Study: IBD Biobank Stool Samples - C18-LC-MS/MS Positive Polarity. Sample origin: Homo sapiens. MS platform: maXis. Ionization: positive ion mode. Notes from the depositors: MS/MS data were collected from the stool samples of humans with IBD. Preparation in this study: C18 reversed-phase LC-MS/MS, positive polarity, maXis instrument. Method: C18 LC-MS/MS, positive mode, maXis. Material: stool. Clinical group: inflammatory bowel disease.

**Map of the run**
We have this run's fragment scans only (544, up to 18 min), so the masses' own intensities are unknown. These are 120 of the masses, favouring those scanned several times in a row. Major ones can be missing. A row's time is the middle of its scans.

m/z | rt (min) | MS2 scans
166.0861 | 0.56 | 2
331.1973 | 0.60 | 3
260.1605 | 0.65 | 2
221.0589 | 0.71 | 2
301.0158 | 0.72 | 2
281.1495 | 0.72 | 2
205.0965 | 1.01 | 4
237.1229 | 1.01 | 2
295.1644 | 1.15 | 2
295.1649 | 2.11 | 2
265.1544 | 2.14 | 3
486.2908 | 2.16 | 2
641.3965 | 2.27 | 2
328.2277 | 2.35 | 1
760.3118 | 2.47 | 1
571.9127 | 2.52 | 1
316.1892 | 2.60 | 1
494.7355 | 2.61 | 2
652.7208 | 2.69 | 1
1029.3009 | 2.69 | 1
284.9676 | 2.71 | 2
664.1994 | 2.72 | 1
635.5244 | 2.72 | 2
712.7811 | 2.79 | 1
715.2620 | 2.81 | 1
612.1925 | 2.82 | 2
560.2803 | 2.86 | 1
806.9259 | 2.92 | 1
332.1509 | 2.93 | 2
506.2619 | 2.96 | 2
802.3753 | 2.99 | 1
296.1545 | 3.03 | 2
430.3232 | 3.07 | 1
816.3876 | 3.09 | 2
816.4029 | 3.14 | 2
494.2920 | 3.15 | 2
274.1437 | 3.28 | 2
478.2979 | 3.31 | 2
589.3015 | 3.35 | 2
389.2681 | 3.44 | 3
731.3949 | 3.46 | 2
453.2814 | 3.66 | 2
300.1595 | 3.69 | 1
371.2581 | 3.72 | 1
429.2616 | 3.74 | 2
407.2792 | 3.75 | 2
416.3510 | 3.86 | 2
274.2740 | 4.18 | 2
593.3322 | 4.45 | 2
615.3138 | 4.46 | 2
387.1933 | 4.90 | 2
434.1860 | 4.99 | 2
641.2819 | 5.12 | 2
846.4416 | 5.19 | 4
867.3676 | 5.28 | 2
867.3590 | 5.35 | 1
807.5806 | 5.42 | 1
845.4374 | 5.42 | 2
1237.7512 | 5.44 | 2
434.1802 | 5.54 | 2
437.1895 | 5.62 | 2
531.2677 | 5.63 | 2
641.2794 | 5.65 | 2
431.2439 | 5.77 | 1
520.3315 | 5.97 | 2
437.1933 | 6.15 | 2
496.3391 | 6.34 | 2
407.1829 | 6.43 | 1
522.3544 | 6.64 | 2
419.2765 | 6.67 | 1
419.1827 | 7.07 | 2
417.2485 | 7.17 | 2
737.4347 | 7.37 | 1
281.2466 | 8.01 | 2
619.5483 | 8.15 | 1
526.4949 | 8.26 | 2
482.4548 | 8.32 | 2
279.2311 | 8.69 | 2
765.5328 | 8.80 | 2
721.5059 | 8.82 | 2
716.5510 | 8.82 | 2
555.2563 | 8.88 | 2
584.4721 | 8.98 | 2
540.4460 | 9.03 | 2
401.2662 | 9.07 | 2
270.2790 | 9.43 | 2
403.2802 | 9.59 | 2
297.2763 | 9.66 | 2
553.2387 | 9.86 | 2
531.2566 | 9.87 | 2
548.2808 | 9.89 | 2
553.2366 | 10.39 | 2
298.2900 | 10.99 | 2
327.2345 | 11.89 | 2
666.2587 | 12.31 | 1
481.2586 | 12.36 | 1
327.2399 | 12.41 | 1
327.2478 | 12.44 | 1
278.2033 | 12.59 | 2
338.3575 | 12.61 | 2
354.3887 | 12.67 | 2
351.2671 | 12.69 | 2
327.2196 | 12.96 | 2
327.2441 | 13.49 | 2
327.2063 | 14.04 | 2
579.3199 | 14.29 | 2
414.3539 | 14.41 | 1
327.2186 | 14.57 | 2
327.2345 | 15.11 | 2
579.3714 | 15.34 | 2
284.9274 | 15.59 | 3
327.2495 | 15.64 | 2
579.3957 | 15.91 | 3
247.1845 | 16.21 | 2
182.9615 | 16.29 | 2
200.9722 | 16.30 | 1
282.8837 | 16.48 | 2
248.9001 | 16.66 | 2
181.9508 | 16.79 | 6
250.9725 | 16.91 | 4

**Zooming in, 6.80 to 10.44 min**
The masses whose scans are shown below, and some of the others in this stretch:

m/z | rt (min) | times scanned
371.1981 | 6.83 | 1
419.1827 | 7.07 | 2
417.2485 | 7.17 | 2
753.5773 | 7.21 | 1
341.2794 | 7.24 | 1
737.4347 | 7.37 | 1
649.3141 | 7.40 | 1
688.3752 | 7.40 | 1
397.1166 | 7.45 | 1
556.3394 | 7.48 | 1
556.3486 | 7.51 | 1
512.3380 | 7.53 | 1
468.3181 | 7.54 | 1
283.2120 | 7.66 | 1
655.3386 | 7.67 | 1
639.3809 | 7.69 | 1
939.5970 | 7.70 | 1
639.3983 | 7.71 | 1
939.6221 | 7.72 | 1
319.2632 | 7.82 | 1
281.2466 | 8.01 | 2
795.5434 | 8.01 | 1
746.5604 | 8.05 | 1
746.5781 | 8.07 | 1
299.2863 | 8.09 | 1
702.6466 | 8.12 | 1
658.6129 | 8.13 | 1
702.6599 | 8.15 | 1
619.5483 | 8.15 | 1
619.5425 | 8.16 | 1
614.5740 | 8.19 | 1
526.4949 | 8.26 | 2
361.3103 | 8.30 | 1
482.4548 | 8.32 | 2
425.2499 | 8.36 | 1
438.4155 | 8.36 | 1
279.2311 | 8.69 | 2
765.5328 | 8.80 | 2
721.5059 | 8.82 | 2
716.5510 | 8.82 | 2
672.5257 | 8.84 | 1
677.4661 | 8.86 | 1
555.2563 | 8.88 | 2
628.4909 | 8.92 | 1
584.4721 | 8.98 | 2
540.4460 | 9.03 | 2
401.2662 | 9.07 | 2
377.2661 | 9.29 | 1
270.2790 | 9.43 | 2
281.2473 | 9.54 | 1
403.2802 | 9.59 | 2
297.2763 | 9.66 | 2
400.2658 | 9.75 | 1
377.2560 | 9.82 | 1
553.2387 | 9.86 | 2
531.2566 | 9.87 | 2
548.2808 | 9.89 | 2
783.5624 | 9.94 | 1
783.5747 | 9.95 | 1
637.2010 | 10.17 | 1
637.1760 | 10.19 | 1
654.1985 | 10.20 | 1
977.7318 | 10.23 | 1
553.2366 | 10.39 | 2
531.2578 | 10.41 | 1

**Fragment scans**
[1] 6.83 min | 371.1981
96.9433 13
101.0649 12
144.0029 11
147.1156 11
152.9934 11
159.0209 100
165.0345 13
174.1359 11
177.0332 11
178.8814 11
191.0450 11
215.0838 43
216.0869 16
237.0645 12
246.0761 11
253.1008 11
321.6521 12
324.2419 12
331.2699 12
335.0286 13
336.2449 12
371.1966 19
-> Best ion formula, uncertain: C20H32ClO4+.

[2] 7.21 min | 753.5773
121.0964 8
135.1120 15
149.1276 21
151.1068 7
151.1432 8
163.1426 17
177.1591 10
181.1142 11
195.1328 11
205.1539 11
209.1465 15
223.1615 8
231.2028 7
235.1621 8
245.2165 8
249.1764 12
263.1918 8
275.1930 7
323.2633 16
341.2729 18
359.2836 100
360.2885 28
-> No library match. Formula: undetermined. Small ions: 163.1426 C7H19N2O2+, 151.1068 C5H15N2O3+, 149.1276 C6H17N2O2+, 135.1120 C5H15N2O2+, 121.0964 C4H13N2O2+.

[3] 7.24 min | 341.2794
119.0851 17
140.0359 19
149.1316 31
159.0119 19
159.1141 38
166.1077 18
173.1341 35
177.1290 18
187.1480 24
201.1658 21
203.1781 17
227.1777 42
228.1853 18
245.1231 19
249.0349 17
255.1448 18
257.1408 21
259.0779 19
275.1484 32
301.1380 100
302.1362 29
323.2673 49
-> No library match. Formula: undetermined. Losses from the precursor: H2O to 323.2673. Small ions: 149.1316 C11H17+, 119.0851 C9H11+.

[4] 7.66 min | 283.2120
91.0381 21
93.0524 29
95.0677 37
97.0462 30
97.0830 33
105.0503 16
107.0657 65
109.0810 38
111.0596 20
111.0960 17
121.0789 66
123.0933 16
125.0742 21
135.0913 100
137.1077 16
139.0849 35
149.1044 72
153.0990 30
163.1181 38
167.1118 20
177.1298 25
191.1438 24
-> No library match. Formula: undetermined. Small ions: 137.1077 C8H13N2+.

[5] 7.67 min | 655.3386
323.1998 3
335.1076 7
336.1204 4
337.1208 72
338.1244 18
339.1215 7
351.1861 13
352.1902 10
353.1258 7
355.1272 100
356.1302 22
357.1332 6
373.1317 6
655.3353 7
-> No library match. Candidate ion formulas, none certain: C39H47N2O7+ 0.10.

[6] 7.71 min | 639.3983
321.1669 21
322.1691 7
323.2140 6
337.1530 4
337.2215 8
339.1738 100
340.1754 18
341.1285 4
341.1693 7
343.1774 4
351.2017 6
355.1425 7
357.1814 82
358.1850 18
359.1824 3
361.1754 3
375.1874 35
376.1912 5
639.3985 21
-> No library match. Candidate ion formulas, none certain: C37H55N2O7+ 0.21.

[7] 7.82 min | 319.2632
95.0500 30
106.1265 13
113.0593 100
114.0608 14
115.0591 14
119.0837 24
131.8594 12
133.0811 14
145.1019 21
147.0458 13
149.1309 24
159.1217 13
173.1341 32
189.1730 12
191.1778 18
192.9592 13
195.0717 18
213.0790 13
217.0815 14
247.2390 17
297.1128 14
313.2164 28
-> Best ion formula, uncertain: C21H35O2+. Some main peaks are unassigned, so the spectrum may be mixed.

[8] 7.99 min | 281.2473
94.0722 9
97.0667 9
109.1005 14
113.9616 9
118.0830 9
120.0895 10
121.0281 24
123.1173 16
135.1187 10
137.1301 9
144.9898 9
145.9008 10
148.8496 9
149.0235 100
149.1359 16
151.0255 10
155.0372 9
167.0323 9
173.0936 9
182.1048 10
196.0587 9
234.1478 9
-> Best ion formula, uncertain: C18H33O2+. Some main peaks are unassigned, so the spectrum may be mixed.

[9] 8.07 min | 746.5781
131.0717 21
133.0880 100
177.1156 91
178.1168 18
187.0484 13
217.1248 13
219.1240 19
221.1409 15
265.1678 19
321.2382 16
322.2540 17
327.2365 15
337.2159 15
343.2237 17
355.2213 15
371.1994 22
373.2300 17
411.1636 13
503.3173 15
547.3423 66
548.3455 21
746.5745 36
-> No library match. Formula: undetermined.

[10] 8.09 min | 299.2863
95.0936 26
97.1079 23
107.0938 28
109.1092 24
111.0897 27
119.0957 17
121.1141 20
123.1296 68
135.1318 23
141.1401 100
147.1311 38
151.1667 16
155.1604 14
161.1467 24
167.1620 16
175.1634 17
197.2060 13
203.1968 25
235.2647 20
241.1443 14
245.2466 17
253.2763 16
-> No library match. Formula: undetermined.

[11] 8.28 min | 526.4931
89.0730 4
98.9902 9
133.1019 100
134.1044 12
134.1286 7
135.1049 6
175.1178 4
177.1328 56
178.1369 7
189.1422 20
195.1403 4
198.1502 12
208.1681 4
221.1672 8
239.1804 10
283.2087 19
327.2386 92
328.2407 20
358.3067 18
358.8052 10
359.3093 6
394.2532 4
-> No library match. Formula: undetermined. Small ions: 134.1286 C5H16N3O+, 133.1019 C10H13+.

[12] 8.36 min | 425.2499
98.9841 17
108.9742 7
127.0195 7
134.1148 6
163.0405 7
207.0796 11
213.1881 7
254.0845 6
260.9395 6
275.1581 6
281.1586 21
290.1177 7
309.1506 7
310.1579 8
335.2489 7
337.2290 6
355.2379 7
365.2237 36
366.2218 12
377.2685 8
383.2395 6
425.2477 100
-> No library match. Formula: undetermined. Losses from the precursor: C2H2O to 383.2395.

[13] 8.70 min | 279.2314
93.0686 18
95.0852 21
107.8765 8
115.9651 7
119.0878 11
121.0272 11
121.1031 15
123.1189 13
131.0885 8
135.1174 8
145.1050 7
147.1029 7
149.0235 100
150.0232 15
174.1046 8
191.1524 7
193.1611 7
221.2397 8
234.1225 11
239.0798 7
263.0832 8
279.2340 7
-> Best ion formula, uncertain: C18H31O2+. Some main peaks are unassigned, so the spectrum may be mixed.

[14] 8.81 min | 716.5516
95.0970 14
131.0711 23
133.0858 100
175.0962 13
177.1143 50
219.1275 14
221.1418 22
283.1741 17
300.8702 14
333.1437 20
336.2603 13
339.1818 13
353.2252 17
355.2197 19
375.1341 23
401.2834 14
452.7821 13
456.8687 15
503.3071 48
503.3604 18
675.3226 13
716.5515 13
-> Best ion formula, uncertain: C36H78NO12+.

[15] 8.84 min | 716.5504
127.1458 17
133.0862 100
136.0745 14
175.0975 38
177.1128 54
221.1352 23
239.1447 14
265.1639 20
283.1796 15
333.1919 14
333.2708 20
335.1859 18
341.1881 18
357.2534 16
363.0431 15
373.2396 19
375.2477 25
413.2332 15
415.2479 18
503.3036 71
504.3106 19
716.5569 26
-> Best ion formula, uncertain: C36H78NO12+.

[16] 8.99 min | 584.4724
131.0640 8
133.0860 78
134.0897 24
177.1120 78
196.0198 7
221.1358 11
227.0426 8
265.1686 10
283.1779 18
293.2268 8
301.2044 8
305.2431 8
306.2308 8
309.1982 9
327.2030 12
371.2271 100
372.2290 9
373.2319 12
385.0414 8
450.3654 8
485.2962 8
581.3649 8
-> [M+NH4]+ of C30H62O9; a weak lead is CCCCCCCCCCCCCCOCCOCCOCCOCCOCCOCCOCCOCCO or something close to it. Class: Organooxygen compounds.
Peak assignments: 133.0860 C6H13O3+; 177.1120 C8H17O4+; 283.1779 C15H25NO4+•; 293.2268 C22H29+; 371.2271 C16H35O9+

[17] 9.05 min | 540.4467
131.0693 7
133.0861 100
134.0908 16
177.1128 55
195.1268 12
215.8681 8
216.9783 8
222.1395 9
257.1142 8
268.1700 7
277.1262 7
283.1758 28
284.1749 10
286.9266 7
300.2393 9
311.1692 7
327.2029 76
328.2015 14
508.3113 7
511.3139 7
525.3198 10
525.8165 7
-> Ion C28H62NO8+, likely [M+NH4]+ of C28H58O8; structure open. Class: Organooxygen compounds.
Structure candidates for C28H58O8 [M+NH4]+, most likely first: CCCCCCCCCCCCCCOCCOCCOCCOCCOCCOCCOCCO 0.44; something else 0.56
Peak assignments: 131.0693 C6H11O3+; 283.1758 C12H27O7+

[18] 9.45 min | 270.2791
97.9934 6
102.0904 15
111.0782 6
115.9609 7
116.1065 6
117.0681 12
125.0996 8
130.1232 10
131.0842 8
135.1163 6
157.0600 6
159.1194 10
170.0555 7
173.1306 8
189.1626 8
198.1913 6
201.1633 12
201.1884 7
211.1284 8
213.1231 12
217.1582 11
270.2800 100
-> Best ion formula, uncertain: C17H36NO+.

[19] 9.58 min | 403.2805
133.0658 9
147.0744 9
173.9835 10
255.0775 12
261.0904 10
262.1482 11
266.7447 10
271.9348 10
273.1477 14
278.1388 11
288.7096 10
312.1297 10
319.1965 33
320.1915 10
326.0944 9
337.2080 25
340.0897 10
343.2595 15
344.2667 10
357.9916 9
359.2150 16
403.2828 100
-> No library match. Formula: undetermined. Losses from the precursor: C2H4O2 to 343.2595.

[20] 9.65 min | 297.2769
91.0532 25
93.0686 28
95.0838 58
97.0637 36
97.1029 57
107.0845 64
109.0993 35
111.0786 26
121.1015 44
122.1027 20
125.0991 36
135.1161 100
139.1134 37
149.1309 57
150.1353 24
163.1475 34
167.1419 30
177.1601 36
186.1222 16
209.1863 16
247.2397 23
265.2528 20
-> Likely the lipid FA 18:1 methyl ester (C19H36O2, [M+H]+). Some main peaks are unassigned, so the spectrum may be mixed.

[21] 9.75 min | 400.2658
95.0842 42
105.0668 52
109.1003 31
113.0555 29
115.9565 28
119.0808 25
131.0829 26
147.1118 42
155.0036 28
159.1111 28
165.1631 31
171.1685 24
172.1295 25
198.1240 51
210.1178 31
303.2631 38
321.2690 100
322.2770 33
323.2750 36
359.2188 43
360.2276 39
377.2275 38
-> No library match. Formula: undetermined. Small ions: 165.1631 C12H21+, 147.1118 C6H15N2O2+, 119.0808 C4H11N2O2+, 109.1003 C8H13+.

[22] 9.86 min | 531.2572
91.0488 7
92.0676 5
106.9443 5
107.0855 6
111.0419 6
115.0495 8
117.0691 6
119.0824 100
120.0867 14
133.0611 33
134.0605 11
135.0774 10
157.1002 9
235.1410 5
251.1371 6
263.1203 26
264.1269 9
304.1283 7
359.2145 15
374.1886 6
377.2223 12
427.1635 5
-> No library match. Formula: undetermined. Small ions: 157.1002 C12H13+, 117.0691 C9H9+, 115.0495 C4H7N2O2+, 107.0855 C8H11+.

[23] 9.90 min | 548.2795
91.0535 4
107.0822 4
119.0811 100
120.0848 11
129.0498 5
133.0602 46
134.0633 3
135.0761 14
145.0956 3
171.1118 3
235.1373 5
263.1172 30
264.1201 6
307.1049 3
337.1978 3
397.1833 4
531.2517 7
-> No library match. Candidate ion formulas, none certain: C28H42N3O6S+ 0.15.

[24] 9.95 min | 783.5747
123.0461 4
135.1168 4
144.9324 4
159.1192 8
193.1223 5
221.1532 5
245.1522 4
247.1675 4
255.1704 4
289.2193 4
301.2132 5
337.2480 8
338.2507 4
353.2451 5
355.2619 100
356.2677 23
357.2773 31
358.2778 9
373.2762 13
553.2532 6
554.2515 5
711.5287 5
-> [M+H]+ of C48H78O8; a weak lead is CC(CCC(=O)O)C1CCC2C3C(O)CC4CC(OC(=O)CCC(C)C5CCC6C7C(O)CC8CC(O)CCC8(C)C7CC(O)C56C)CCC4(C)C3CCC12C or something close to it.
Structure candidates for C48H78O8 [M+H]+, most likely first: CC(CCC(=O)O)C1CCC2C3C(O)CC4CC(OC(=O)CCC(C)C5CCC6C7C(O)CC8CC(O)CCC8(C)C7CC(O)C56C)CCC4(C)C3CCC12C 0.42; CC(CCC(=O)OC1CCC2(C)C(C1)CC(O)C1C2CC(O)C2(C)C(C(C)CCC(=O)O)CCC12)C1CCC2C3CCC4CC(O)CCC4(C)C3CC(O)C12C 0.12; CC(CCC(=O)OC1CCC2(C)C(C1)CC(O)C1C2CC(O)C2(C)C(C(C)CCC(=O)O)CCC12)C1CCC2C3C(O)CC4CC(O)CCC4(C)C3CCC12C 0.07; something else 0.39
Peak assignments: 135.1168 C10H15+; 193.1223 C12H17O2+; 221.1532 C14H21O2+; 245.1522 C16H21O2+; 247.1675 C16H23O2+; 301.2132 C20H29O2+; 353.2451 C24H33O2+; 355.2619 C24H35O2+; 357.2773 C24H37O2+; 711.5287 C48H71O4+

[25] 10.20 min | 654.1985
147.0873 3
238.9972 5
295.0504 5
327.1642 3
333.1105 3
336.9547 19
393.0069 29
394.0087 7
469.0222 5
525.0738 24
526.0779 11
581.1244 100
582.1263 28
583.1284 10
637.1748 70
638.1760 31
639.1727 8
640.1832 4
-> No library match. Candidate ion formulas, none certain: C36H33ClN3O7+ 0.10. Losses from the precursor: NH3 to 637.1748.

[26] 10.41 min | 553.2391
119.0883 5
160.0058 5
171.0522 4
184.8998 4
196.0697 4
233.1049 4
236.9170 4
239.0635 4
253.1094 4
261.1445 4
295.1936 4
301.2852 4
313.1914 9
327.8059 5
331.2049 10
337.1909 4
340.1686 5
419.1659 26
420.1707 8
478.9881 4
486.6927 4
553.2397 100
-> Best ion formula, uncertain: C29H38NaO9+.

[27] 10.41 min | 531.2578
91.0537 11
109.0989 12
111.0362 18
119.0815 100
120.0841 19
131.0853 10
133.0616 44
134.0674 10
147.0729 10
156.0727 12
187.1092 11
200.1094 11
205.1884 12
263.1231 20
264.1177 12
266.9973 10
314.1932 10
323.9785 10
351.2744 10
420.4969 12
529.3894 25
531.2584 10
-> Best ion formula, uncertain: C29H39O9+. Another ion of the same compound would help confirm this. Some main peaks are unassigned, so the spectrum may be mixed.

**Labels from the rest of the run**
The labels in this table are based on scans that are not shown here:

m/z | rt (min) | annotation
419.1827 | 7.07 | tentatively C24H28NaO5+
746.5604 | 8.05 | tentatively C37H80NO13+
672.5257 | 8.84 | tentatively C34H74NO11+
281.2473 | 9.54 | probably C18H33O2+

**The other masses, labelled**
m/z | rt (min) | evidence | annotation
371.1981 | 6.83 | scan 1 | tentatively C20H32ClO4+
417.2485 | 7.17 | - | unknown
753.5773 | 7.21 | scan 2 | unknown
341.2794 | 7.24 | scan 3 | unknown
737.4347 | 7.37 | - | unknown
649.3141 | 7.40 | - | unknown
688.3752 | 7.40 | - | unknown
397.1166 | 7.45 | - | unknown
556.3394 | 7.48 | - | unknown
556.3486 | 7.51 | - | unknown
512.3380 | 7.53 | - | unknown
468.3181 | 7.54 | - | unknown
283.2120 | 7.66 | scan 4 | unknown
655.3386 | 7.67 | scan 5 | unknown
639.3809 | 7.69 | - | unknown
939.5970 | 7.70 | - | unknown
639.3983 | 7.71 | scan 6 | unknown
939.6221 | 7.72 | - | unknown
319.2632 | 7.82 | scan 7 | tentatively C21H35O2+ (the spectrum may be mixed)
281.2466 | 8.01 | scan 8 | tentatively C18H33O2+ (the spectrum may be mixed)
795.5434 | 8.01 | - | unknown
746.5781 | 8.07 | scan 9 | unknown
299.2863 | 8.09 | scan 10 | unknown
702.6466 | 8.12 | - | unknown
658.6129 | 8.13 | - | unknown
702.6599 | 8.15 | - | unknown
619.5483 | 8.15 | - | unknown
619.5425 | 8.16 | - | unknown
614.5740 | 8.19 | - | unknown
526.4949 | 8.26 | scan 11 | unknown
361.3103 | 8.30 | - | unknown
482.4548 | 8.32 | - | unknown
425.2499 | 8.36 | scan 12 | unknown
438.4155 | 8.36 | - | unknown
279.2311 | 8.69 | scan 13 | tentatively C18H31O2+ (the spectrum may be mixed)
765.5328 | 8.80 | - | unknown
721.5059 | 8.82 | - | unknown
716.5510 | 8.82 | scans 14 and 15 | tentatively C36H78NO12+
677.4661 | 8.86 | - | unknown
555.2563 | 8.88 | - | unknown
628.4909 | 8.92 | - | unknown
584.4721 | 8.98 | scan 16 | tentatively CCCCCCCCCCCCCCOCCOCCOCCOCCOCCOCCOCCOCCO or an isomer, C30H62O9 [M+NH4]+, usually a lab contaminant
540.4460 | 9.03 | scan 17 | probably C28H58O8 [M+NH4]+
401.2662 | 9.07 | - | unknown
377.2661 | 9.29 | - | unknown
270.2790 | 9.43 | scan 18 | tentatively C17H36NO+
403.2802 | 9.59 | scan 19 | unknown
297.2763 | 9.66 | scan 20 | likely FA 18:1 methyl ester, C19H36O2 [M+H]+ (the spectrum may be mixed)
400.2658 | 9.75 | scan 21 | unknown
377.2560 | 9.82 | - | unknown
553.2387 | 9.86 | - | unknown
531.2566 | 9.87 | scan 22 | unknown
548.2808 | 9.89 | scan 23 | unknown
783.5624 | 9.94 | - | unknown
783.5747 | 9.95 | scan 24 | tentatively CC(CCC(=O)O)C1CCC2C3C(O)CC4CC(OC(=O)CCC(C)C5CCC6C7C(O)CC8CC(O)CCC8(C)C7CC(O)C56C)CCC4(C)C3CCC12C or an isomer, C48H78O8 [M+H]+
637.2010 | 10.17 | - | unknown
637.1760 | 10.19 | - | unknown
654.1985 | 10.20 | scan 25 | unknown
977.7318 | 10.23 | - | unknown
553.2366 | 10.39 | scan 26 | tentatively C29H38NaO9+
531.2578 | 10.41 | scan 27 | tentatively C29H39O9+ (the spectrum may be mixed)